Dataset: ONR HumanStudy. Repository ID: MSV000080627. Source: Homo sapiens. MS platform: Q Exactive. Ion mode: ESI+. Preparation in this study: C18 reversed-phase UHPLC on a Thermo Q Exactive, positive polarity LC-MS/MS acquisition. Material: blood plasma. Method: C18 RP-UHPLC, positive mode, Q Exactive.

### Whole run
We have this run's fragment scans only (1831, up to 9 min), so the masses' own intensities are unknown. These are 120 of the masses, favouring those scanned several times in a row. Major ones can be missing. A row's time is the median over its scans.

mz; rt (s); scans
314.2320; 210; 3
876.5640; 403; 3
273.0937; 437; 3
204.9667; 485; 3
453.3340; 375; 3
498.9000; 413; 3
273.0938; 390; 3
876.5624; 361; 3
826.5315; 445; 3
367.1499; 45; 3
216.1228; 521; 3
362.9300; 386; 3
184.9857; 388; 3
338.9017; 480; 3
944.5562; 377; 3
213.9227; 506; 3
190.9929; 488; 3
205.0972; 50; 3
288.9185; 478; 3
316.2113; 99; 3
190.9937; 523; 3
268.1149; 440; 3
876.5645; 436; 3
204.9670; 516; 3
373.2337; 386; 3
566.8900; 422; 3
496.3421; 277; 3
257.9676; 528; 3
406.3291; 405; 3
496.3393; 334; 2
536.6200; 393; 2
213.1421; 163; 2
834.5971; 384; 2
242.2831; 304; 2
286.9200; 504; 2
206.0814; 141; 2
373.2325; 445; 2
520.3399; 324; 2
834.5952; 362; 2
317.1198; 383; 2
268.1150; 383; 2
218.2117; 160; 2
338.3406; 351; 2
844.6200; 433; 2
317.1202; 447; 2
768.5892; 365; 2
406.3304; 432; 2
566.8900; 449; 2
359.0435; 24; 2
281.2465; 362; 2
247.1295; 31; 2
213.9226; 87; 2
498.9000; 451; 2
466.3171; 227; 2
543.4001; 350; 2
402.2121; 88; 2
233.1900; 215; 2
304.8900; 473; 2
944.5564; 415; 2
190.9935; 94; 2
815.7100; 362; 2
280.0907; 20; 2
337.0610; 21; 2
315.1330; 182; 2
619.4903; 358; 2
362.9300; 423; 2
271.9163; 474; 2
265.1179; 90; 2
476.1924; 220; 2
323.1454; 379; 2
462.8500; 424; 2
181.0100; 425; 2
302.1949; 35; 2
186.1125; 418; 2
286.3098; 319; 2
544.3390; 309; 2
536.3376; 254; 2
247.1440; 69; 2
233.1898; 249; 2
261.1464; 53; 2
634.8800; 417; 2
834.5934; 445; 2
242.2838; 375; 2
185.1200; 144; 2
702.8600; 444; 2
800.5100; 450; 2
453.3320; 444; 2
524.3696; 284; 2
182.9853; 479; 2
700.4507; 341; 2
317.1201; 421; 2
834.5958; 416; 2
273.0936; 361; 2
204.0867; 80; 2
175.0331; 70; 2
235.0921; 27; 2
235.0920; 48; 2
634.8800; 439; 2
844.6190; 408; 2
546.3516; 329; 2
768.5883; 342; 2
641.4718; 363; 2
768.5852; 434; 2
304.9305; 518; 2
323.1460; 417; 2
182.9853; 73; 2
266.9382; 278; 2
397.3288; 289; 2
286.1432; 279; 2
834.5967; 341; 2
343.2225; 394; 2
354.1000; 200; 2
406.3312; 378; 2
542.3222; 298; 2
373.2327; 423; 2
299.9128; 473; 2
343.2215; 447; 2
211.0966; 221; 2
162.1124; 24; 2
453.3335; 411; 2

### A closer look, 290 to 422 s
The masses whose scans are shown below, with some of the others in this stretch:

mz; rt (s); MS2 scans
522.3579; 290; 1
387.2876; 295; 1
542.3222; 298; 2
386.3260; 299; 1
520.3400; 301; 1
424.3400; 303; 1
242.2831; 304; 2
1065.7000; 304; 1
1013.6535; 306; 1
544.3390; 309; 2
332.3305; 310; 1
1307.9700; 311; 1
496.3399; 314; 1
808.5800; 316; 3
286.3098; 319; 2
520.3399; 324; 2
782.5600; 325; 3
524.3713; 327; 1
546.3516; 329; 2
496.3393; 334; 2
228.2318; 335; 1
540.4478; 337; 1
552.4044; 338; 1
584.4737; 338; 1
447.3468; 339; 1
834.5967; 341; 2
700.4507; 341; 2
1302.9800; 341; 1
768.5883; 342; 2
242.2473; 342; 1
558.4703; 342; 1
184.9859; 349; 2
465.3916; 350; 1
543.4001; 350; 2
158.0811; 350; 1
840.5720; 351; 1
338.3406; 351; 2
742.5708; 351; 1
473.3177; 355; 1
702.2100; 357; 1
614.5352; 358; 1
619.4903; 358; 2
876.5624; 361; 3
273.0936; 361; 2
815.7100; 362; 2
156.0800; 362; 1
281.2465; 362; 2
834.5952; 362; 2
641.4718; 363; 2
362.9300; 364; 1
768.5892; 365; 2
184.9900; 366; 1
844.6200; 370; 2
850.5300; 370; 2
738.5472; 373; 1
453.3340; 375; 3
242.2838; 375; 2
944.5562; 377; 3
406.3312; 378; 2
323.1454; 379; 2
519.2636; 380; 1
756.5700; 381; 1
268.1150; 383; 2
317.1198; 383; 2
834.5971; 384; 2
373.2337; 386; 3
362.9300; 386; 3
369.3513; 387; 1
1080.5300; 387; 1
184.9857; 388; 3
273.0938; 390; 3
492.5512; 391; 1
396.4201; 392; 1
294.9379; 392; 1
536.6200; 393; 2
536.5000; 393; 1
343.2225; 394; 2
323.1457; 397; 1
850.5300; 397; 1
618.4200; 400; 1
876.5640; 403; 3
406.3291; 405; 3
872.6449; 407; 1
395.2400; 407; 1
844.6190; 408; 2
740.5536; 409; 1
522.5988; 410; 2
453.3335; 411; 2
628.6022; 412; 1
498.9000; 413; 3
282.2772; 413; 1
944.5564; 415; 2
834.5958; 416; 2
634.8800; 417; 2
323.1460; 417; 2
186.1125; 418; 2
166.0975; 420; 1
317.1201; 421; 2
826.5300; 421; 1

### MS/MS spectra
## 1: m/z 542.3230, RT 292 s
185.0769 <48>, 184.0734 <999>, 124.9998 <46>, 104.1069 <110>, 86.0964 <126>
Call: Lipid: LPC 20:5 (C28H48NO7P, [M+H]+). The chain is known only by its carbons and double bonds.

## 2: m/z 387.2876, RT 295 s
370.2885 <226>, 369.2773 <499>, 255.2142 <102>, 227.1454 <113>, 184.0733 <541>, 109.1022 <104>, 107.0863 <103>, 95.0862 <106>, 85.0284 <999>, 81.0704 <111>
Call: Precursor loses H2O to 369.2773. Fragments with one fitting formula: 107.0863 C8H11+, 95.0862 C7H11+, 85.0284 C4H5O2+, 81.0704 C6H9+.

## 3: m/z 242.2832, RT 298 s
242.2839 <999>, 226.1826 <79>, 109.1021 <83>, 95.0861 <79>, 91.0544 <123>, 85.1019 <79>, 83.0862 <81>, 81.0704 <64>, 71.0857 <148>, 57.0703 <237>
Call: Ion formula C16H36N+; adduct and structure open.

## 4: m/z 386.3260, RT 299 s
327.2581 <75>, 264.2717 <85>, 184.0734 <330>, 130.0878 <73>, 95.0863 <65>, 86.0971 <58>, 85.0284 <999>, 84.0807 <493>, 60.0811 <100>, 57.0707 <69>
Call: Fragments with one fitting formula: 95.0863 C7H11+, 85.0284 C4H5O2+, 84.0807 C5H10N+, 60.0811 C3H10N+, 57.0707 C4H9+. Often a marker: 85.0284 (the acylcarnitine marker), 84.0807 (lysine or pipecolate immonium); isomers are possible.

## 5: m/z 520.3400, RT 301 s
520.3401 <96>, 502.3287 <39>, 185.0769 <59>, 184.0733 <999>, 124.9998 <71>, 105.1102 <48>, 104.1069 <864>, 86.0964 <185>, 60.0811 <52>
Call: LPC 18:2, C26H50NO7P, [M+H]+; lysophosphatidylcholine by its class-specific fragments.

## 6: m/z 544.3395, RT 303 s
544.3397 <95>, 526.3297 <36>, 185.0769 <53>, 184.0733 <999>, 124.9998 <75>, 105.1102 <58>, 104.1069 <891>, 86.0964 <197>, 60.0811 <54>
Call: Level 3: LPC 20:4 | C28H50NO7P | [M+H]+.

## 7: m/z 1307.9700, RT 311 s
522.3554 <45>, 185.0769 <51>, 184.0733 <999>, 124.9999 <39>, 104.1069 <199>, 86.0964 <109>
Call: Fragments with one fitting formula: 104.1069 C5H14NO+, 86.0964 C5H12N+. Often a marker: 104.1069 (choline); isomers are possible.

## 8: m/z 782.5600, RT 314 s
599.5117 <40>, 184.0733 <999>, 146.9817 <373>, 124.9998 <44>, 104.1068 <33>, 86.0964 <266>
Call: Ion formula C42H82NNaO8P+; adduct and structure open.

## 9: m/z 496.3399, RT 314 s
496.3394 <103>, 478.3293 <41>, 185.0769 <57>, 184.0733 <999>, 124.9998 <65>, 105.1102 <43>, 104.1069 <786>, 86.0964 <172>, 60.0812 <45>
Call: [M+H]+ of LPC 16:0, C24H50NO7P (rule-based lipid annotation).

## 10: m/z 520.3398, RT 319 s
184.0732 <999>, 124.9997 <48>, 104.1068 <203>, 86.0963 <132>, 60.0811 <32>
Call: Lipid: LPC 18:2 (C26H50NO7P, [M+H]+). Double-bond position and branching are not determined.

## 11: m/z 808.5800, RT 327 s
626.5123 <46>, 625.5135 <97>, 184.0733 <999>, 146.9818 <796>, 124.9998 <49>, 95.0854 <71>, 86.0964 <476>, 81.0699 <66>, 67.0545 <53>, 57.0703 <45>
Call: Ion formula probably C44H84NNaO8P+.

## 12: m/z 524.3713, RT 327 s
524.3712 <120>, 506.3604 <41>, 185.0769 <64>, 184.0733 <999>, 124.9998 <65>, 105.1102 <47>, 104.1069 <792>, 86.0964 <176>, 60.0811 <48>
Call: [M+H]+ of LPC 18:0, C26H54NO7P (rule-based lipid annotation). Branching and the place of the chain on the backbone are not determined.

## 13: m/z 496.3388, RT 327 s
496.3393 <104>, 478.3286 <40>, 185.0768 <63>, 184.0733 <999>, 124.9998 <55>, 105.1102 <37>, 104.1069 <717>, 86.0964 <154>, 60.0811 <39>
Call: Level 3: LPC 16:0 | C24H50NO7P | [M+H]+. Branching and the place of the chain on the backbone are not determined.

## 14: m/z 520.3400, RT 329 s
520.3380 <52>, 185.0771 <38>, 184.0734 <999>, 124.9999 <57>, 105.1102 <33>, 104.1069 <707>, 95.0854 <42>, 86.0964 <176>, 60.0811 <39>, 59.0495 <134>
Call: Lipid: LPC 18:2 (C26H50NO7P, [M+H]+).

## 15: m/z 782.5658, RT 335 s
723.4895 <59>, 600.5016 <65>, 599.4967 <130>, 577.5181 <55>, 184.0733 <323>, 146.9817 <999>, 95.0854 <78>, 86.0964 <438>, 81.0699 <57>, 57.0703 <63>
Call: Lipid PC 34:1 (C42H82NO8P, [M+Na]+); chains and positions are not fixed.

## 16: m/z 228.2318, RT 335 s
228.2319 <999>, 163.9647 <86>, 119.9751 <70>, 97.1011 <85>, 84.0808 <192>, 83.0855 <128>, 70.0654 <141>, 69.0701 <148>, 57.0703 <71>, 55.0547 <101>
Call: Ion formula C14H30NO+; adduct and structure open.

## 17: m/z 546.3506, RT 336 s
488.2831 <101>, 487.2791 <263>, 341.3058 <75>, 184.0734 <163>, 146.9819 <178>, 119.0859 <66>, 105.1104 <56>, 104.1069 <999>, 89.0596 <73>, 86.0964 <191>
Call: Comes out with scan 12, and together they fit one molecule, C26H54NO7P, as [M+H]+ there and [M+Na]+ here. LPC 18:0, C26H54NO7P, [M+Na]+ (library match).

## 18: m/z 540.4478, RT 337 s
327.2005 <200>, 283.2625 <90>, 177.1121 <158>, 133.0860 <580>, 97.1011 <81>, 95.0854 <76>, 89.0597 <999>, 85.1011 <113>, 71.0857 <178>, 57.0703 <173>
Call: Ion C28H62NO8+, likely [M+NH4]+ of C28H58O8; structure open. Class: Organooxygen compounds.
Structure candidates for C28H58O8 [M+NH4]+, most likely first:
  CCCCCCCCCCCCCCOCCOCCOCCOCCOCCOCCOCCO: 0.52
  none of these: 0.48

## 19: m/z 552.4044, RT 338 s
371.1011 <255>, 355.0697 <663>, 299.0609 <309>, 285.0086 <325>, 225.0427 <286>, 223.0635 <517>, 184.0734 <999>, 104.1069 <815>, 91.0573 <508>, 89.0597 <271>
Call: LPC 20:0, C28H58NO7P, [M+H]+; lysophosphatidylcholine by its class-specific fragments.

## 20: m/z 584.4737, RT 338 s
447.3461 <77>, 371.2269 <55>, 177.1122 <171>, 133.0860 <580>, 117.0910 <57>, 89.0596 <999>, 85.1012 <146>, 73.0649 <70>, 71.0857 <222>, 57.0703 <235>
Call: Level 3: related to the [M+NH4]+ ion of Polidocanol, CCCCCCCCCCCCOCCOCCOCCOCCOCCOCCOCCOCCOCCO, with -O (-15.9949 Da). That gives C30H62O9 ([M+NH4]+). Suggests one oxygen fewer (a deoxy form). The formula is firmer than the structure.

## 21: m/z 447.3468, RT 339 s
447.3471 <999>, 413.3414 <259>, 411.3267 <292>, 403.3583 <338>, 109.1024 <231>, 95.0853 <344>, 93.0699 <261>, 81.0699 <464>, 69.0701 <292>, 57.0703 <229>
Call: The ion is best explained as C28H47O4+.

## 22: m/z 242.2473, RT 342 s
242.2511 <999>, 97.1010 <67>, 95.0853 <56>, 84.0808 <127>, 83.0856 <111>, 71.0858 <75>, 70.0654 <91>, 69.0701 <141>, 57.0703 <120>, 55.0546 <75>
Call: Level 3: C15H31NO | [M+H]+ | CCCCCCCCCCCCCC(=O)CN or isomer Branching and double-bond position are not determined by this spectrum.

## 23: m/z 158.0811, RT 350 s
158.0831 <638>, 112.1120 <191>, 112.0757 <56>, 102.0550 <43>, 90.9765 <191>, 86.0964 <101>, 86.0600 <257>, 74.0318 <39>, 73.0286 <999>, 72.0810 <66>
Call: Formula candidates: C7H12NO3+ 0.88. Top candidate: [M+H]+ of C7H11NO3. Fragments with one fitting formula: 86.0964 C5H12N+, 86.0600 C4H8NO+, 73.0286 C3H5O2+, 72.0810 C4H10N+.

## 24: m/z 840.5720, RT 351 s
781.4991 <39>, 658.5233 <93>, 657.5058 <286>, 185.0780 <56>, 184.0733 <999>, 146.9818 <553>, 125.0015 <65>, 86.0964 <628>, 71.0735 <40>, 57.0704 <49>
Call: Ion formula probably C44H84NNaO10P+. Class: Glycerophospholipids. Another ion of the same compound would help confirm this.

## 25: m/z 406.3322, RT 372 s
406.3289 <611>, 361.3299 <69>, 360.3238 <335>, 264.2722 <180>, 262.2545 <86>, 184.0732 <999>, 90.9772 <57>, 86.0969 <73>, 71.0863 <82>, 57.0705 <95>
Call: Fragments with one fitting formula: 86.0969 C5H12N+, 71.0863 C5H11+, 57.0705 C4H9+.

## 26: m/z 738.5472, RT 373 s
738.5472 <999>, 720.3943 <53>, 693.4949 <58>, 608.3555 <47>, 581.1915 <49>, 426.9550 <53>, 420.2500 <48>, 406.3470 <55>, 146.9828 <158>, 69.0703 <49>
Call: Ion formula C40H77NNaO9+; adduct and structure open. Another ion of the same compound would help confirm this.

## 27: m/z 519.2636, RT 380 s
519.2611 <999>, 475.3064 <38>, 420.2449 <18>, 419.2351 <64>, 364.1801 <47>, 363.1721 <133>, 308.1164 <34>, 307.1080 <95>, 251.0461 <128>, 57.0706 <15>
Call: Formula candidates: C34H35N2O3+ 0.15. Fragments with one fitting formula: 57.0706 C4H9+.

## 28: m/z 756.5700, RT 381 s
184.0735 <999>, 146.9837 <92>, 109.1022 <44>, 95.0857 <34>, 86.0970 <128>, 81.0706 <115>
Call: Fragments with one fitting formula: 86.0970 C5H12N+, 81.0706 C6H9+.

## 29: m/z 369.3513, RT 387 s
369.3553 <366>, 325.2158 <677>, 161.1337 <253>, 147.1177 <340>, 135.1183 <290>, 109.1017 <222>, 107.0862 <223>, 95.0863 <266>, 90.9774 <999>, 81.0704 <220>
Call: Ion formula probably C27H45+.

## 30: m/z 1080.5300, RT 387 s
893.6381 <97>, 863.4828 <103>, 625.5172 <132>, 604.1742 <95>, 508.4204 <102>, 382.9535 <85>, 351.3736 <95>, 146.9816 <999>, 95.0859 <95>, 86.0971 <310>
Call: Fragments with one fitting formula: 95.0859 C7H11+, 86.0971 C5H12N+. Often a marker: 86.0971 (leucine or isoleucine immonium); isomers are possible.

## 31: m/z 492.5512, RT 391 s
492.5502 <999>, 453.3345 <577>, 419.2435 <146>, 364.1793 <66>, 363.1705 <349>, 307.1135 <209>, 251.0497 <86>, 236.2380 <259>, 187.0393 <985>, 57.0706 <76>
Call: Fragments with one fitting formula: 57.0706 C4H9+.

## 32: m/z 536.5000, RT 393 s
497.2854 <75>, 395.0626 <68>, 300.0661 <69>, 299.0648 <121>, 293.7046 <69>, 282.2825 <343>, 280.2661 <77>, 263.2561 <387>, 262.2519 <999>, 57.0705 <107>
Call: Ion C34H66NO3+, likely [M+H]+ of C34H65NO3; structure open. This scan alone may not settle the call.

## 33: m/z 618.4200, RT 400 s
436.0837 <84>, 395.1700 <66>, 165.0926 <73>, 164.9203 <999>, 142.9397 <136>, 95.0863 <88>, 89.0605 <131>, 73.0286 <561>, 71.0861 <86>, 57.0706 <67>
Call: Fragments with one fitting formula: 95.0863 C7H11+, 89.0605 C4H9O2+, 73.0286 C3H5O2+, 71.0861 C5H11+, 57.0706 C4H9+.

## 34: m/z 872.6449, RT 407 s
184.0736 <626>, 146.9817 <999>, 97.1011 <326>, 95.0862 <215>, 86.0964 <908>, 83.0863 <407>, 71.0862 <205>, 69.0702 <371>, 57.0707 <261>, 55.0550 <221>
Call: Fragments with one fitting formula: 97.1011 C7H13+, 86.0964 C5H12N+, 83.0863 C6H11+, 69.0702 C5H9+, 57.0707 C4H9+.

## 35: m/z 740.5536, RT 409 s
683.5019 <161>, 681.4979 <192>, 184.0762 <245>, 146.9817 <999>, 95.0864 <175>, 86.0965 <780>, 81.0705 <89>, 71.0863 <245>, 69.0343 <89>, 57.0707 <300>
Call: Ion C40H80NNaO7P+, likely [M+Na]+ of C40H80NO7P; structure open.

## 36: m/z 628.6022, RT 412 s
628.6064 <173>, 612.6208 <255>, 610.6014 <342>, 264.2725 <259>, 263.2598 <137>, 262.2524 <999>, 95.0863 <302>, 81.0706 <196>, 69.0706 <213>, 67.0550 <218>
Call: Fragments with one fitting formula: 95.0863 C7H11+, 81.0706 C6H9+, 69.0706 C5H9+, 67.0550 C5H7+.

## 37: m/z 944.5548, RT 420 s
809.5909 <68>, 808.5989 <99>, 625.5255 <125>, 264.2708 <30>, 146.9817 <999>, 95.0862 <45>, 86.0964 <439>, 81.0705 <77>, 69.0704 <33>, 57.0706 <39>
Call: Fragments with one fitting formula: 86.0964 C5H12N+, 81.0705 C6H9+. Often a marker: 86.0964 (leucine or isoleucine immonium); isomers are possible.

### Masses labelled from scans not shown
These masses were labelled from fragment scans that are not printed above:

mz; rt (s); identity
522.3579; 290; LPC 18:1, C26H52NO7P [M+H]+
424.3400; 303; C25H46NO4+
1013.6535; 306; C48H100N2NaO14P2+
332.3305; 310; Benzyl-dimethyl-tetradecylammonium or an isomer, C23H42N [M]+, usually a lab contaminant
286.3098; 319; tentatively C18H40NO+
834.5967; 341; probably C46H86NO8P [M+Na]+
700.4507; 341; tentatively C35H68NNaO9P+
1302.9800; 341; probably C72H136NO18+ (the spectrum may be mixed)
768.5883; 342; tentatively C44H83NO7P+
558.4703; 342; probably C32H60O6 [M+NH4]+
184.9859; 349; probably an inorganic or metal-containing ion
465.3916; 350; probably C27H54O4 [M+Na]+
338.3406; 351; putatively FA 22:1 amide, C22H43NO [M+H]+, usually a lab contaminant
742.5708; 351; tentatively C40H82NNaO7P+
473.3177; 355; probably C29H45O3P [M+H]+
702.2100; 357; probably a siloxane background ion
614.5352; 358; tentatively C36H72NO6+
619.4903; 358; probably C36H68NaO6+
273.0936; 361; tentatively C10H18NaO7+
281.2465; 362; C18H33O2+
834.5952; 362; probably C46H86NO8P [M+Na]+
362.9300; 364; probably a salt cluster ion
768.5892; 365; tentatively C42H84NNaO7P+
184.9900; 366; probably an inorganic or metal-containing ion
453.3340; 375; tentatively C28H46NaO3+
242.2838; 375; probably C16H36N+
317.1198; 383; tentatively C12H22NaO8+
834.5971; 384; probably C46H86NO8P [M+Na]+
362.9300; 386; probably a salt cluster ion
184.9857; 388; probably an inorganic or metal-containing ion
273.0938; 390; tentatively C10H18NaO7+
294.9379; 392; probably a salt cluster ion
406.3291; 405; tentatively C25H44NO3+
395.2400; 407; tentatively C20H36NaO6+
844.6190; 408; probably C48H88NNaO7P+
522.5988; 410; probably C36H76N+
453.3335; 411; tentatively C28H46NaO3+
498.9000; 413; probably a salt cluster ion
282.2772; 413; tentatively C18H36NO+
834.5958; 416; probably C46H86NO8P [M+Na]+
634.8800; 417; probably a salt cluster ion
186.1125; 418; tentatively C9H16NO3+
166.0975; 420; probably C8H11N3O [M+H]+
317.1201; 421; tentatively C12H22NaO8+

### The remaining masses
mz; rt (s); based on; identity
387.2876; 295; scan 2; unlabelled
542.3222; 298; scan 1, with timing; LPC 20:5, C28H48NO7P [M+H]+, though it may just be [M+Na]+ of the molecule that gives 520.3400 (LPC 18:2)
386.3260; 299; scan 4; unlabelled
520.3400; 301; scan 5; LPC 18:2, C26H50NO7P [M+H]+
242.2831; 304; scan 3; C16H36N+
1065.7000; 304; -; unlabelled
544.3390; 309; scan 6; LPC 20:4, C28H50NO7P [M+H]+
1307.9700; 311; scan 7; unlabelled
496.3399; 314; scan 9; LPC 16:0, C24H50NO7P [M+H]+
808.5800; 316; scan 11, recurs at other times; tentatively C44H84NNaO8P+ (perhaps background, or a peak's tail)
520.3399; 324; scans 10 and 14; LPC 18:2, C26H50NO7P [M+H]+
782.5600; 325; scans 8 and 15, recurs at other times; PC 34:1, C42H82NO8P [M+Na]+ (perhaps background, or a peak's tail)
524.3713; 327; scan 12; LPC 18:0, C26H54NO7P [M+H]+
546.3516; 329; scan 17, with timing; probably [M+Na]+ of the molecule that gives 524.3713 (LPC 18:0)
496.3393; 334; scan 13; LPC 16:0, C24H50NO7P [M+H]+
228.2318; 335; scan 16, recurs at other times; C14H30NO+ (perhaps background, or a peak's tail)
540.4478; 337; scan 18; probably C28H58O8 [M+NH4]+
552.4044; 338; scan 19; LPC 20:0, C28H58NO7P [M+H]+
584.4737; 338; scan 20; probably C30H62O9 [M+NH4]+
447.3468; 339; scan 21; C28H47O4+
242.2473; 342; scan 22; tentatively CCCCCCCCCCCCCC(=O)CN or an isomer, C15H31NO [M+H]+
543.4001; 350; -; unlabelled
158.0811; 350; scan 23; unlabelled
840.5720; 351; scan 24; tentatively C44H84NNaO10P+
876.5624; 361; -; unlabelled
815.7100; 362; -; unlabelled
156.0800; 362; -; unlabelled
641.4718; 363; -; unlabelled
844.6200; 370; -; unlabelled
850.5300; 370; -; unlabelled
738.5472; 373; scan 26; probably C40H77NNaO9+
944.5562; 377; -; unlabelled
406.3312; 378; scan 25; unlabelled
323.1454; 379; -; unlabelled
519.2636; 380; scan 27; unlabelled
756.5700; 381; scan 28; unlabelled
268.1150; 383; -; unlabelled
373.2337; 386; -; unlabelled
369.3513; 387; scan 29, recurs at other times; tentatively C27H45+ (perhaps background, or a peak's tail)
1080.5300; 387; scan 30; unlabelled
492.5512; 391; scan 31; unlabelled
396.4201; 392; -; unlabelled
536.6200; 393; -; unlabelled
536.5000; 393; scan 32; probably C34H65NO3 [M+H]+
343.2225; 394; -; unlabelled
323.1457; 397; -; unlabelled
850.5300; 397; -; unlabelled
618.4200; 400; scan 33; unlabelled
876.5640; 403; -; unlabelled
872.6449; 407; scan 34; unlabelled
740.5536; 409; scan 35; probably C40H80NO7P [M+Na]+
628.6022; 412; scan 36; unlabelled
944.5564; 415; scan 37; unlabelled
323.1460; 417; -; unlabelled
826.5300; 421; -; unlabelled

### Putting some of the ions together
- At 327 s, 2 masses probably come from one molecule, LPC 18:0 (C26H54NO7P): 524.3713 [M+H]+ and 546.3516 [M+Na]+.